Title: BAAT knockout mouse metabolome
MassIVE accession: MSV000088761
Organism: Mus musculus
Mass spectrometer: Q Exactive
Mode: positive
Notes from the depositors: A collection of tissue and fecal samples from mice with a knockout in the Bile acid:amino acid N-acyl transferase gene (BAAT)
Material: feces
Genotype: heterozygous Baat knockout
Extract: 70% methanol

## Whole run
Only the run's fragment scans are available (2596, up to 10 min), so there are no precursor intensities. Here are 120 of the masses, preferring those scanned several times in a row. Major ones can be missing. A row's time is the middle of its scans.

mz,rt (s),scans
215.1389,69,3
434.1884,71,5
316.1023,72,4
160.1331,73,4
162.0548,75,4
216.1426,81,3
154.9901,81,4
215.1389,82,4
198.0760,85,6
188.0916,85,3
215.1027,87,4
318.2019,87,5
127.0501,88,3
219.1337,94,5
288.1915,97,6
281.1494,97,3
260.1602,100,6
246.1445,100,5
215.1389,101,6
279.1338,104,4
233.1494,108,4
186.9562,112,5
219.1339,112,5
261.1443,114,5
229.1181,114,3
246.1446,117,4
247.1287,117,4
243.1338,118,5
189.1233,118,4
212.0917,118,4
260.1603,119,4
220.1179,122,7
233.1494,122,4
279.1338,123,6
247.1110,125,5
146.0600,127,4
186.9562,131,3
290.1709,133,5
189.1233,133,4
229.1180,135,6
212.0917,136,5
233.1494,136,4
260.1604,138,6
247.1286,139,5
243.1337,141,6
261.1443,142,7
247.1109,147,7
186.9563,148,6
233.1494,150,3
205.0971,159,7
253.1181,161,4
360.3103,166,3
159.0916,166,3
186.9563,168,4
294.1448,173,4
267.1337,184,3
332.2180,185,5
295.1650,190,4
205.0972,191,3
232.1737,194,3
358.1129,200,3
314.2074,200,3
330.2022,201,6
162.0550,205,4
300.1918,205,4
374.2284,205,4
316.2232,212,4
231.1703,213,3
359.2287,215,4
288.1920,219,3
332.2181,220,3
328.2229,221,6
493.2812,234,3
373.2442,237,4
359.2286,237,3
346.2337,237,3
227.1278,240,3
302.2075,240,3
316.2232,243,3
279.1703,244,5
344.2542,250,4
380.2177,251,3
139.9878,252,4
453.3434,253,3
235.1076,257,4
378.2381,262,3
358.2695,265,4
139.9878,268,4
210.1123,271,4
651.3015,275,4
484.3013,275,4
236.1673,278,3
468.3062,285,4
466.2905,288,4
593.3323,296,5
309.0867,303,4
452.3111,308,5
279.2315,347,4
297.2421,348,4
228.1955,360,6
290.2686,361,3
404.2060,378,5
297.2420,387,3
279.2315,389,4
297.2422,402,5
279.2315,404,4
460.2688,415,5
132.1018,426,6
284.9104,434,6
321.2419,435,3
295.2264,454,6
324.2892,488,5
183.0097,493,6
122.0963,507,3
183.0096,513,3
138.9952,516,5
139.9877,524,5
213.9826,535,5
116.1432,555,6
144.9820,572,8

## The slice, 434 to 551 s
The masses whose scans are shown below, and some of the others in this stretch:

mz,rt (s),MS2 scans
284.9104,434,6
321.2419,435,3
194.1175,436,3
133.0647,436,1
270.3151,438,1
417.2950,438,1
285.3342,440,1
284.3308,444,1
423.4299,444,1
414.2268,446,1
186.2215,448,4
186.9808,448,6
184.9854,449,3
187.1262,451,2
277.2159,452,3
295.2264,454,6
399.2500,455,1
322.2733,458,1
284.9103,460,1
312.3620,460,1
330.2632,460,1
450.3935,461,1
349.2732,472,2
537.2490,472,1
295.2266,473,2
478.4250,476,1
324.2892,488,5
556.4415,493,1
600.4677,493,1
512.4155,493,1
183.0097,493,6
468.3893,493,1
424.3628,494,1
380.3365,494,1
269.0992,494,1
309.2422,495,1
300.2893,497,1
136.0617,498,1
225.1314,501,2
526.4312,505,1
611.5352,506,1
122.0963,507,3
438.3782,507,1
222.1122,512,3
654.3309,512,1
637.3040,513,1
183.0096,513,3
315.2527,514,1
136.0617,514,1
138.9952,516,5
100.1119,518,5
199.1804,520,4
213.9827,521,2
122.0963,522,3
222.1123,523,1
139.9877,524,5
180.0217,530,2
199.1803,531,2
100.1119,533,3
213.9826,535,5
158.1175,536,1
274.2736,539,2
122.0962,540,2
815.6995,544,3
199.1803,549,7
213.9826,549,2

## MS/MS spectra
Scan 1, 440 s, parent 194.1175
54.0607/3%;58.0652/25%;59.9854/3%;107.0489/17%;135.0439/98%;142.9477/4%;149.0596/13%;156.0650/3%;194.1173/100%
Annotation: [M]+ of C11H16NO2; best candidate, uncertain: (4-carboxyphenyl)methyl-trimethylazanium, C[N+](C)(C)Cc1ccc(C(=O)O)cc1. (p = 0.57).
Fragment ions: 194.1173 = C11H16NO2+ (precursor) | 149.0596 = C9H9O2+ | 135.0439 = C8H7O2+ | 107.0489 = C7H7O+ | 58.0652 = C3H8N+
Chance of each structure for C11H16NO2 [M]+: 0.57 (4-carboxyphenyl)methyl-trimethylazanium, C[N+](C)(C)Cc1ccc(C(=O)O)cc1 | 0.06 (3-carboxyphenyl)methyl-trimethylazanium, C[N+](C)(C)Cc1cccc(C(=O)O)c1 | 0.37 other

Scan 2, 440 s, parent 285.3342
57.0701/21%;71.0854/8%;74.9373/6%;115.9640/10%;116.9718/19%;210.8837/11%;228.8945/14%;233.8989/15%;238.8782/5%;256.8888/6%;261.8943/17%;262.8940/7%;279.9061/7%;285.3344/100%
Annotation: Reads as inorganic or metal-containing ion. (p = 0.80)

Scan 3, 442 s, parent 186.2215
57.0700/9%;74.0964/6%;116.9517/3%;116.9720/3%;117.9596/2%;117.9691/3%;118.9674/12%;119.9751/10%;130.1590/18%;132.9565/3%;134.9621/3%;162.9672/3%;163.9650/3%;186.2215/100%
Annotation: Composition C12H28N+; not identified further.

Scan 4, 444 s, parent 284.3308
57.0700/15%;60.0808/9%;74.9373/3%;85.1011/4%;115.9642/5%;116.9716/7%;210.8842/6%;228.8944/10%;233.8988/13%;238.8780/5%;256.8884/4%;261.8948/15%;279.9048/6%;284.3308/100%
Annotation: Likely cetrimonium, CCCCCCCCCCCCCCCC[N+](C)(C)C or a close isomer (C19H42N, [M]+).

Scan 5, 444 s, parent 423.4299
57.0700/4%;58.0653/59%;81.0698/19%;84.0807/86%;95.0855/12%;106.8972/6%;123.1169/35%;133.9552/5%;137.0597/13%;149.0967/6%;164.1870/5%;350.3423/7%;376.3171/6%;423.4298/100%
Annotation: Likely N-(2,2,6,6-tetramethylpiperidin-4-yl)octadecanamide, CCCCCCCCCCCCCCCCCC(=O)NC1CC(C)(C)NC(C)(C)C1 or a close isomer (C27H54N2O, [M+H]+). (p = 0.76). Class: Fatty Acyls.
Fragment ions: 423.4298 = C27H55N2O+ (precursor) | 350.3423 = C23H44NO+ | 149.0967 = C10H13O+ | 123.1169 = C9H15+ | 95.0855 = C7H11+ | 84.0807 = C5H10N+ | 81.0698 = C6H9+ | 58.0653 = C3H8N+ | 57.0700 = C4H9+

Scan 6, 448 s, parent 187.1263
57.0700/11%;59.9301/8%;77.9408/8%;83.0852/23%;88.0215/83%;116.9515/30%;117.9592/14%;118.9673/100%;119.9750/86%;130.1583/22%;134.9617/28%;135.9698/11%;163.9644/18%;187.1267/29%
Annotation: Composition C9H19N2S+; not identified further. A better scan would help confirm this. Much of the strong signal is not assigned to this ion.

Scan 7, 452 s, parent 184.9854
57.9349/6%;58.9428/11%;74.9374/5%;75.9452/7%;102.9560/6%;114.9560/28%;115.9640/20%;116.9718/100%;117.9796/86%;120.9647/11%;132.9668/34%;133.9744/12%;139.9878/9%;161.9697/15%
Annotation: Reads as inorganic or metal-containing ion. (p = 0.80)

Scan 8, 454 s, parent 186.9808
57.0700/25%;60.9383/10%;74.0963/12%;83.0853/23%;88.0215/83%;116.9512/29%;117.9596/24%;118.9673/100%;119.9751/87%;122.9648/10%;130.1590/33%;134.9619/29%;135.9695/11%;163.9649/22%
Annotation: Reads as inorganic or metal-containing ion. (p = 0.80)

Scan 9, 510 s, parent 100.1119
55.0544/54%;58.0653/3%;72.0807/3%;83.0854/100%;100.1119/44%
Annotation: Composition C6H14N+; not identified further. (p = 1.00). Class: Organonitrogen compounds.
Fragment ions: 100.1119 = C6H14N+ (precursor) | 83.0854 = C6H11+ | 55.0544 = C4H7+

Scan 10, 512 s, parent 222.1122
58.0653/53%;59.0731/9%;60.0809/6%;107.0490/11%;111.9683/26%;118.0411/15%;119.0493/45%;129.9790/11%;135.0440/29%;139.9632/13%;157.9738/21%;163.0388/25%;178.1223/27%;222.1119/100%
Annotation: Composition C12H16NO3+; not identified further. (p = 1.00).
Fragment ions: 222.1119 = C12H16NO3+ (precursor) | 178.1223 = C11H16NO+ | 163.0388 = C9H7O3+ | 135.0440 = C8H7O2+ | 119.0493 = C8H7O+ | 118.0411 = C8H6O+• | 107.0490 = C7H7O+ | 60.0809 = C3H10N+ | 58.0653 = C3H8N+

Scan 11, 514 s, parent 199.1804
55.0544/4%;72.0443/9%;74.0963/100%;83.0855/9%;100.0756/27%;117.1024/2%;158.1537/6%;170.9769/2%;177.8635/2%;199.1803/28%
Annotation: Ion C11H23N2O+, likely [M+H]+ of C11H22N2O; structure open. (p = 0.95). Class: Organic carbonic acids and derivatives.
Fragment ions: 199.1803 = C11H23N2O+ (precursor) | 158.1537 = C9H20NO+ | 100.0756 = C5H10NO+ | 83.0855 = C6H11+ | 74.0963 = C4H12N+ | 72.0443 = C3H6NO+ | 55.0544 = C4H7+
Chance of each structure for C11H22N2O [M+H]+: 0.20 3-cyclohexyl-1,1-diethylurea, CCN(CC)C(=O)NC1CCCCC1 | 0.80 other

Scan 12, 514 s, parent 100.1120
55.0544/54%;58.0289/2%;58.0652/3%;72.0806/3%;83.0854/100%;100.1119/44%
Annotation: Composition C6H14N+; not identified further. (p = 1.00).
Fragment ions: 100.1119 = C6H14N+ (precursor) | 83.0854 = C6H11+ | 55.0544 = C4H7+

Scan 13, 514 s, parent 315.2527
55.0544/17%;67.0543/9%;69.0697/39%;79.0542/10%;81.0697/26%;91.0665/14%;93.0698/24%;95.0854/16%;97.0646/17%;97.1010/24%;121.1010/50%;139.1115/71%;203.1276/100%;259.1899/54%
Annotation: C18H34O4, seen as [M+H]+. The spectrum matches Dibutyl sebacate, O(CCCC)C(=O)CCCCCCCCC(=O)OCCCC (MSI level 2). Stereochemistry is not determined. Compound class: Fatty Acyls.
Fragment ions: 259.1899 = C14H27O4+ | 203.1276 = C10H19O4+ | 139.1115 = C9H15O+ | 121.1010 = C9H13+ | 97.1010 = C7H13+ | 97.0646 = C6H9O+ | 95.0854 = C7H11+ | 93.0698 = C7H9+ | 81.0697 = C6H9+ | 79.0542 = C6H7+ | 69.0697 = C5H9+ | 67.0543 = C5H7+ | 55.0544 = C4H7+

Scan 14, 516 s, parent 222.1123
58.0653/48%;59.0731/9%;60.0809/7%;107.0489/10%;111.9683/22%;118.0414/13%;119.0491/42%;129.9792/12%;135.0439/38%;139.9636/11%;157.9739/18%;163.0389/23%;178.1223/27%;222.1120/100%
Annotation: Composition C12H16NO3+; not identified further. (p = 1.00).
Fragment ions: 222.1120 = C12H16NO3+ (precursor) | 178.1223 = C11H16NO+ | 163.0389 = C9H7O3+ | 135.0439 = C8H7O2+ | 119.0491 = C8H7O+ | 118.0414 = C8H6O+• | 107.0489 = C7H7O+ | 60.0809 = C3H10N+ | 58.0653 = C3H8N+

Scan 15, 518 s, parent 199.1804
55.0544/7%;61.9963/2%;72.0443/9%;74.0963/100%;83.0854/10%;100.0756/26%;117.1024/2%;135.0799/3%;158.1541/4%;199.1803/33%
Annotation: Ion C11H23N2O+, likely [M+H]+ of C11H22N2O; structure open. (p = 0.96). Class: Organic carbonic acids and derivatives.
Fragment ions: 199.1803 = C11H23N2O+ (precursor) | 100.0756 = C5H10NO+ | 83.0854 = C6H11+ | 74.0963 = C4H12N+ | 72.0443 = C3H6NO+ | 55.0544 = C4H7+
Chance of each structure for C11H22N2O [M+H]+: 0.20 3-cyclohexyl-1,1-diethylurea, CCN(CC)C(=O)NC1CCCCC1 | 0.80 other

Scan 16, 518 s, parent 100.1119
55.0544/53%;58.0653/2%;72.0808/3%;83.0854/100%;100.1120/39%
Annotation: Composition C6H14N+; not identified further. (p = 1.00). Class: Organonitrogen compounds.
Fragment ions: 100.1120 = C6H14N+ (precursor) | 83.0854 = C6H11+ | 55.0544 = C4H7+

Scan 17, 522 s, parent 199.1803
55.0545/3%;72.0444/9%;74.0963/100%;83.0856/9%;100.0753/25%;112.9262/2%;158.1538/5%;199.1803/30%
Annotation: Ion C11H23N2O+, likely [M+H]+ of C11H22N2O; structure open. (p = 0.96). Class: Organic carbonic acids and derivatives.
Fragment ions: 199.1803 = C11H23N2O+ (precursor) | 158.1538 = C9H20NO+ | 100.0753 = C5H10NO+ | 83.0856 = C6H11+ | 74.0963 = C4H12N+ | 72.0444 = C3H6NO+
Chance of each structure for C11H22N2O [M+H]+: 0.20 3-cyclohexyl-1,1-diethylurea, CCN(CC)C(=O)NC1CCCCC1 | 0.80 other

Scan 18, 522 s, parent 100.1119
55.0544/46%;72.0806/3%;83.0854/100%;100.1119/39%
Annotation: Composition C6H14N+; not identified further. (p = 1.00). Class: Organonitrogen compounds.
Fragment ions: 100.1119 = C6H14N+ (precursor) | 83.0854 = C6H11+ | 55.0544 = C4H7+

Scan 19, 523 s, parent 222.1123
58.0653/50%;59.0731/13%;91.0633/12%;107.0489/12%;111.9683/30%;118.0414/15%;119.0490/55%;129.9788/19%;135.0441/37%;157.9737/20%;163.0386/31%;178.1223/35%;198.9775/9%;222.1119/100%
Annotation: Composition C12H16NO3+; not identified further. (p = 1.00).
Fragment ions: 222.1119 = C12H16NO3+ (precursor) | 178.1223 = C11H16NO+ | 163.0386 = C9H7O3+ | 135.0441 = C8H7O2+ | 119.0490 = C8H7O+ | 118.0414 = C8H6O+• | 107.0489 = C7H7O+ | 58.0653 = C3H8N+

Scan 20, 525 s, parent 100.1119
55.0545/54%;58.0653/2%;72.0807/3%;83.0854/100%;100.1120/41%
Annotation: Composition C6H14N+; not identified further. (p = 1.00). Class: Organonitrogen compounds.
Fragment ions: 100.1120 = C6H14N+ (precursor) | 83.0854 = C6H11+ | 55.0545 = C4H7+

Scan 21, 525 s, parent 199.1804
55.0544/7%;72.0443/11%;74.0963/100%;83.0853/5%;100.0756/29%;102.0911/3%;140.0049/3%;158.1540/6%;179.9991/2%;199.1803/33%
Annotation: Ion C11H23N2O+, likely [M+H]+ of C11H22N2O; structure open. (p = 0.96).
Fragment ions: 199.1803 = C11H23N2O+ (precursor) | 158.1540 = C9H20NO+ | 100.0756 = C5H10NO+ | 83.0853 = C6H11+ | 74.0963 = C4H12N+ | 72.0443 = C3H6NO+ | 55.0544 = C4H7+
Chance of each structure for C11H22N2O [M+H]+: 0.20 3-cyclohexyl-1,1-diethylurea, CCN(CC)C(=O)NC1CCCCC1 | 0.80 other

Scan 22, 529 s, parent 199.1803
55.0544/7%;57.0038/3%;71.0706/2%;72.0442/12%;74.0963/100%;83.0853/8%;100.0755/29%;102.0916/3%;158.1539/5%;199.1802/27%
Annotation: Ion C11H23N2O+, likely [M+H]+ of C11H22N2O; structure open. (p = 0.95). Class: Organic carbonic acids and derivatives.
Fragment ions: 199.1802 = C11H23N2O+ (precursor) | 158.1539 = C9H20NO+ | 100.0755 = C5H10NO+ | 83.0853 = C6H11+ | 74.0963 = C4H12N+ | 72.0442 = C3H6NO+ | 55.0544 = C4H7+
Chance of each structure for C11H22N2O [M+H]+: 0.20 3-cyclohexyl-1,1-diethylurea, CCN(CC)C(=O)NC1CCCCC1 | 0.80 other

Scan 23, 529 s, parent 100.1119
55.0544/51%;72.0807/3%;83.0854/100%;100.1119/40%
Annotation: Composition C6H14N+; not identified further. (p = 1.00).
Fragment ions: 100.1119 = C6H14N+ (precursor) | 83.0854 = C6H11+ | 55.0544 = C4H7+

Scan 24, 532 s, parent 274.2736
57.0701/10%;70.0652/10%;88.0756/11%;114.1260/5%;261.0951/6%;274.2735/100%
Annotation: Ion C16H36NO2+, likely [M+H]+ of C16H35NO2; structure open. (p = 0.96).
Fragment ions: 274.2735 = C16H36NO2+ (precursor) | 88.0756 = C4H10NO+ | 70.0652 = C4H8N+ | 57.0701 = C4H9+
Chance of each structure: 0.44 Lauryldiethanolamine, CCCCCCCCCCCCN(CCO)CCO as [M+H]+ | 0.10 Palmitic acid, CCCCCCCCCCCCCCCC(=O)O as [M+NH4]+ | 0.46 other

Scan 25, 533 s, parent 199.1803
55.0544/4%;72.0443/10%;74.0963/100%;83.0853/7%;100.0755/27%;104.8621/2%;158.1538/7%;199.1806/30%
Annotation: Ion C11H23N2O+, likely [M+H]+ of C11H22N2O; structure open. (p = 0.96).
Fragment ions: 199.1806 = C11H23N2O+ (precursor) | 158.1538 = C9H20NO+ | 100.0755 = C5H10NO+ | 83.0853 = C6H11+ | 74.0963 = C4H12N+ | 72.0443 = C3H6NO+
Chance of each structure for C11H22N2O [M+H]+: 0.20 3-cyclohexyl-1,1-diethylurea, CCN(CC)C(=O)NC1CCCCC1 | 0.80 other

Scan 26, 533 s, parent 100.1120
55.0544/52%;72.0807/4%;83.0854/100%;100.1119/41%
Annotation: Composition C6H14N+; not identified further. (p = 1.00).
Fragment ions: 100.1119 = C6H14N+ (precursor) | 83.0854 = C6H11+ | 72.0807 = C4H10N+ | 55.0544 = C4H7+

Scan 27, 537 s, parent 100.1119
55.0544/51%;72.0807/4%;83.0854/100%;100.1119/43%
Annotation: Composition C6H14N+; not identified further. (p = 1.00). Class: Organonitrogen compounds.
Fragment ions: 100.1119 = C6H14N+ (precursor) | 83.0854 = C6H11+ | 72.0807 = C4H10N+ | 55.0544 = C4H7+

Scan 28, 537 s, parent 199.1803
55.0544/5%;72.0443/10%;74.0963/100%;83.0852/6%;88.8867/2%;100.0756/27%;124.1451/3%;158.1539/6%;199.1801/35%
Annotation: Ion C11H23N2O+, likely [M+H]+ of C11H22N2O; structure open. (p = 0.96). Class: Organic carbonic acids and derivatives.
Fragment ions: 199.1801 = C11H23N2O+ (precursor) | 158.1539 = C9H20NO+ | 100.0756 = C5H10NO+ | 83.0852 = C6H11+ | 74.0963 = C4H12N+ | 72.0443 = C3H6NO+ | 55.0544 = C4H7+
Chance of each structure for C11H22N2O [M+H]+: 0.20 3-cyclohexyl-1,1-diethylurea, CCN(CC)C(=O)NC1CCCCC1 | 0.80 other

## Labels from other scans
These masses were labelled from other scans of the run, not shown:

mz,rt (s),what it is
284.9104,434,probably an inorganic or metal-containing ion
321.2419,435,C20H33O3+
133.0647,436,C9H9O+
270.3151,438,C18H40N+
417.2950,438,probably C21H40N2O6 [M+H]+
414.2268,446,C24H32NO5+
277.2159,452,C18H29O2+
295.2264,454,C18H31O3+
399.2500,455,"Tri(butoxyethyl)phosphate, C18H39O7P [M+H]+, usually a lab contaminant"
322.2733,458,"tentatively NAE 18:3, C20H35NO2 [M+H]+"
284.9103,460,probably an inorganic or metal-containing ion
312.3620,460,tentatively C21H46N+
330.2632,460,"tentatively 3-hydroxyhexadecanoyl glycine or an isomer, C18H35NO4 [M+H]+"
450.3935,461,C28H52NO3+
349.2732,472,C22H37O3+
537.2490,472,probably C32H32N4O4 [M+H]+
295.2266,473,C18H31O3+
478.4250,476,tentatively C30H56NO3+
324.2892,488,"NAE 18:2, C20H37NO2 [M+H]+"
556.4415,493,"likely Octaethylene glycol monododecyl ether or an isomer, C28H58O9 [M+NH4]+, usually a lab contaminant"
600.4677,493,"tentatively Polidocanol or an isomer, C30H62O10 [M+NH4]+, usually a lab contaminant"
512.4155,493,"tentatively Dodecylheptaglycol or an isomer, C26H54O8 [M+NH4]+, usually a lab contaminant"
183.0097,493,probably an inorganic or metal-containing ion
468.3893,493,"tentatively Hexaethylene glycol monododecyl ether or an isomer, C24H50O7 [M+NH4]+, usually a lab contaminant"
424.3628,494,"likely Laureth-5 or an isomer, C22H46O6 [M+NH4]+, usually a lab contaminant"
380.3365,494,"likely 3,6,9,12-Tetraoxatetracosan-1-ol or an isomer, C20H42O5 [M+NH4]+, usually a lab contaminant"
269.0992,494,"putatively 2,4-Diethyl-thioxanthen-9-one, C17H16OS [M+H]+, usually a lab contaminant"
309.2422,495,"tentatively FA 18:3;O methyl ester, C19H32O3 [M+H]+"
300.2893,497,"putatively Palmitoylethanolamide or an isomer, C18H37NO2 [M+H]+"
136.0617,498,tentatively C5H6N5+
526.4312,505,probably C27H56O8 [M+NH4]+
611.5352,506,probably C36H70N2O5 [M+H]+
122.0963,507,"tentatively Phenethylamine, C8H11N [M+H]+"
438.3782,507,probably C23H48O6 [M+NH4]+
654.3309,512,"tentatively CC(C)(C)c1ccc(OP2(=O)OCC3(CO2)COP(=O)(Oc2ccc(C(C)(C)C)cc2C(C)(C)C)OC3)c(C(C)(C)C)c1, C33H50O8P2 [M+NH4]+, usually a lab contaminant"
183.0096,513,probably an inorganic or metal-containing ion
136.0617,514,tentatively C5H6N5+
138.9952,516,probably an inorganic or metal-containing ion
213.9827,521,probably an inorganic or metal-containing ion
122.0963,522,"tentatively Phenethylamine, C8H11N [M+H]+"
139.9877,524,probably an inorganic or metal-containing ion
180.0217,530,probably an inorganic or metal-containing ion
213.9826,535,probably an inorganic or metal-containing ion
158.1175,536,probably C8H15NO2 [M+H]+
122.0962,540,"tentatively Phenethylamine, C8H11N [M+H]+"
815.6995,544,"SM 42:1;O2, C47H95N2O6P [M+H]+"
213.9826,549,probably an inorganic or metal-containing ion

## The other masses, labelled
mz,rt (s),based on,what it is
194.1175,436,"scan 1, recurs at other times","tentatively (4-carboxyphenyl)methyl-trimethylazanium, C11H16NO2 [M]+, usually a lab contaminant (perhaps background, or a peak's tail)"
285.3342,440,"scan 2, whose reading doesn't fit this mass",unassigned
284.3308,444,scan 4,"likely cetrimonium or an isomer, C19H42N [M]+, usually a lab contaminant"
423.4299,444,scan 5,"likely N-(2,2,6,6-tetramethylpiperidin-4-yl)octadecanamide or an isomer, C27H54N2O [M+H]+, usually a lab contaminant"
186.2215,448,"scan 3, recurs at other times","probably C12H28N+ (perhaps background, or a peak's tail)"
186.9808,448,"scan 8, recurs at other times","probably an inorganic or metal-containing ion (perhaps background, or a peak's tail)"
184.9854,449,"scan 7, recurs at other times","probably an inorganic or metal-containing ion (perhaps background, or a peak's tail)"
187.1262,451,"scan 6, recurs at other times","probably C9H19N2S+ (the spectrum may be mixed) (perhaps background, or a peak's tail)"
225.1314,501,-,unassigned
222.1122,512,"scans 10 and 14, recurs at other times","C12H16NO3+ (perhaps background, or a peak's tail)"
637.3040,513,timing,"probably [M+H]+ of the molecule that gives 654.3309 (C33H50O8P2), usually a lab contaminant"
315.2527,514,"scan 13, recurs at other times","putatively Dibutyl sebacate, C18H34O4 [M+H]+, usually a lab contaminant (perhaps background, or a peak's tail)"
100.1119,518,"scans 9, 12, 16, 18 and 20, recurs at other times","C6H14N+ (perhaps background, or a peak's tail)"
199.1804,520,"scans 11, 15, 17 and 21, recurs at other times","probably C11H22N2O [M+H]+ (perhaps background, or a peak's tail)"
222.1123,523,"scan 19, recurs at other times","C12H16NO3+ (perhaps background, or a peak's tail)"
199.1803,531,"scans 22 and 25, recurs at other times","probably C11H22N2O [M+H]+ (perhaps background, or a peak's tail)"
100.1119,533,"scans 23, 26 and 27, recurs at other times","C6H14N+ (perhaps background, or a peak's tail)"
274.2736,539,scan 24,probably C16H35NO2 [M+H]+
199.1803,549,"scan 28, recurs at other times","probably C11H22N2O [M+H]+ (perhaps background, or a peak's tail)"

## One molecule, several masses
- At 512 s, 2 masses probably come from one molecule, tentatively CC(C)(C)c1ccc(OP2(=O)OCC3(CO2)COP(=O)(Oc2ccc(C(C)(C)C)cc2C(C)(C)C)OC3)c(C(C)(C)C)c1 (C33H50O8P2), usually a lab contaminant: 654.3309 [M+NH4]+ and 637.3040 [M+H]+.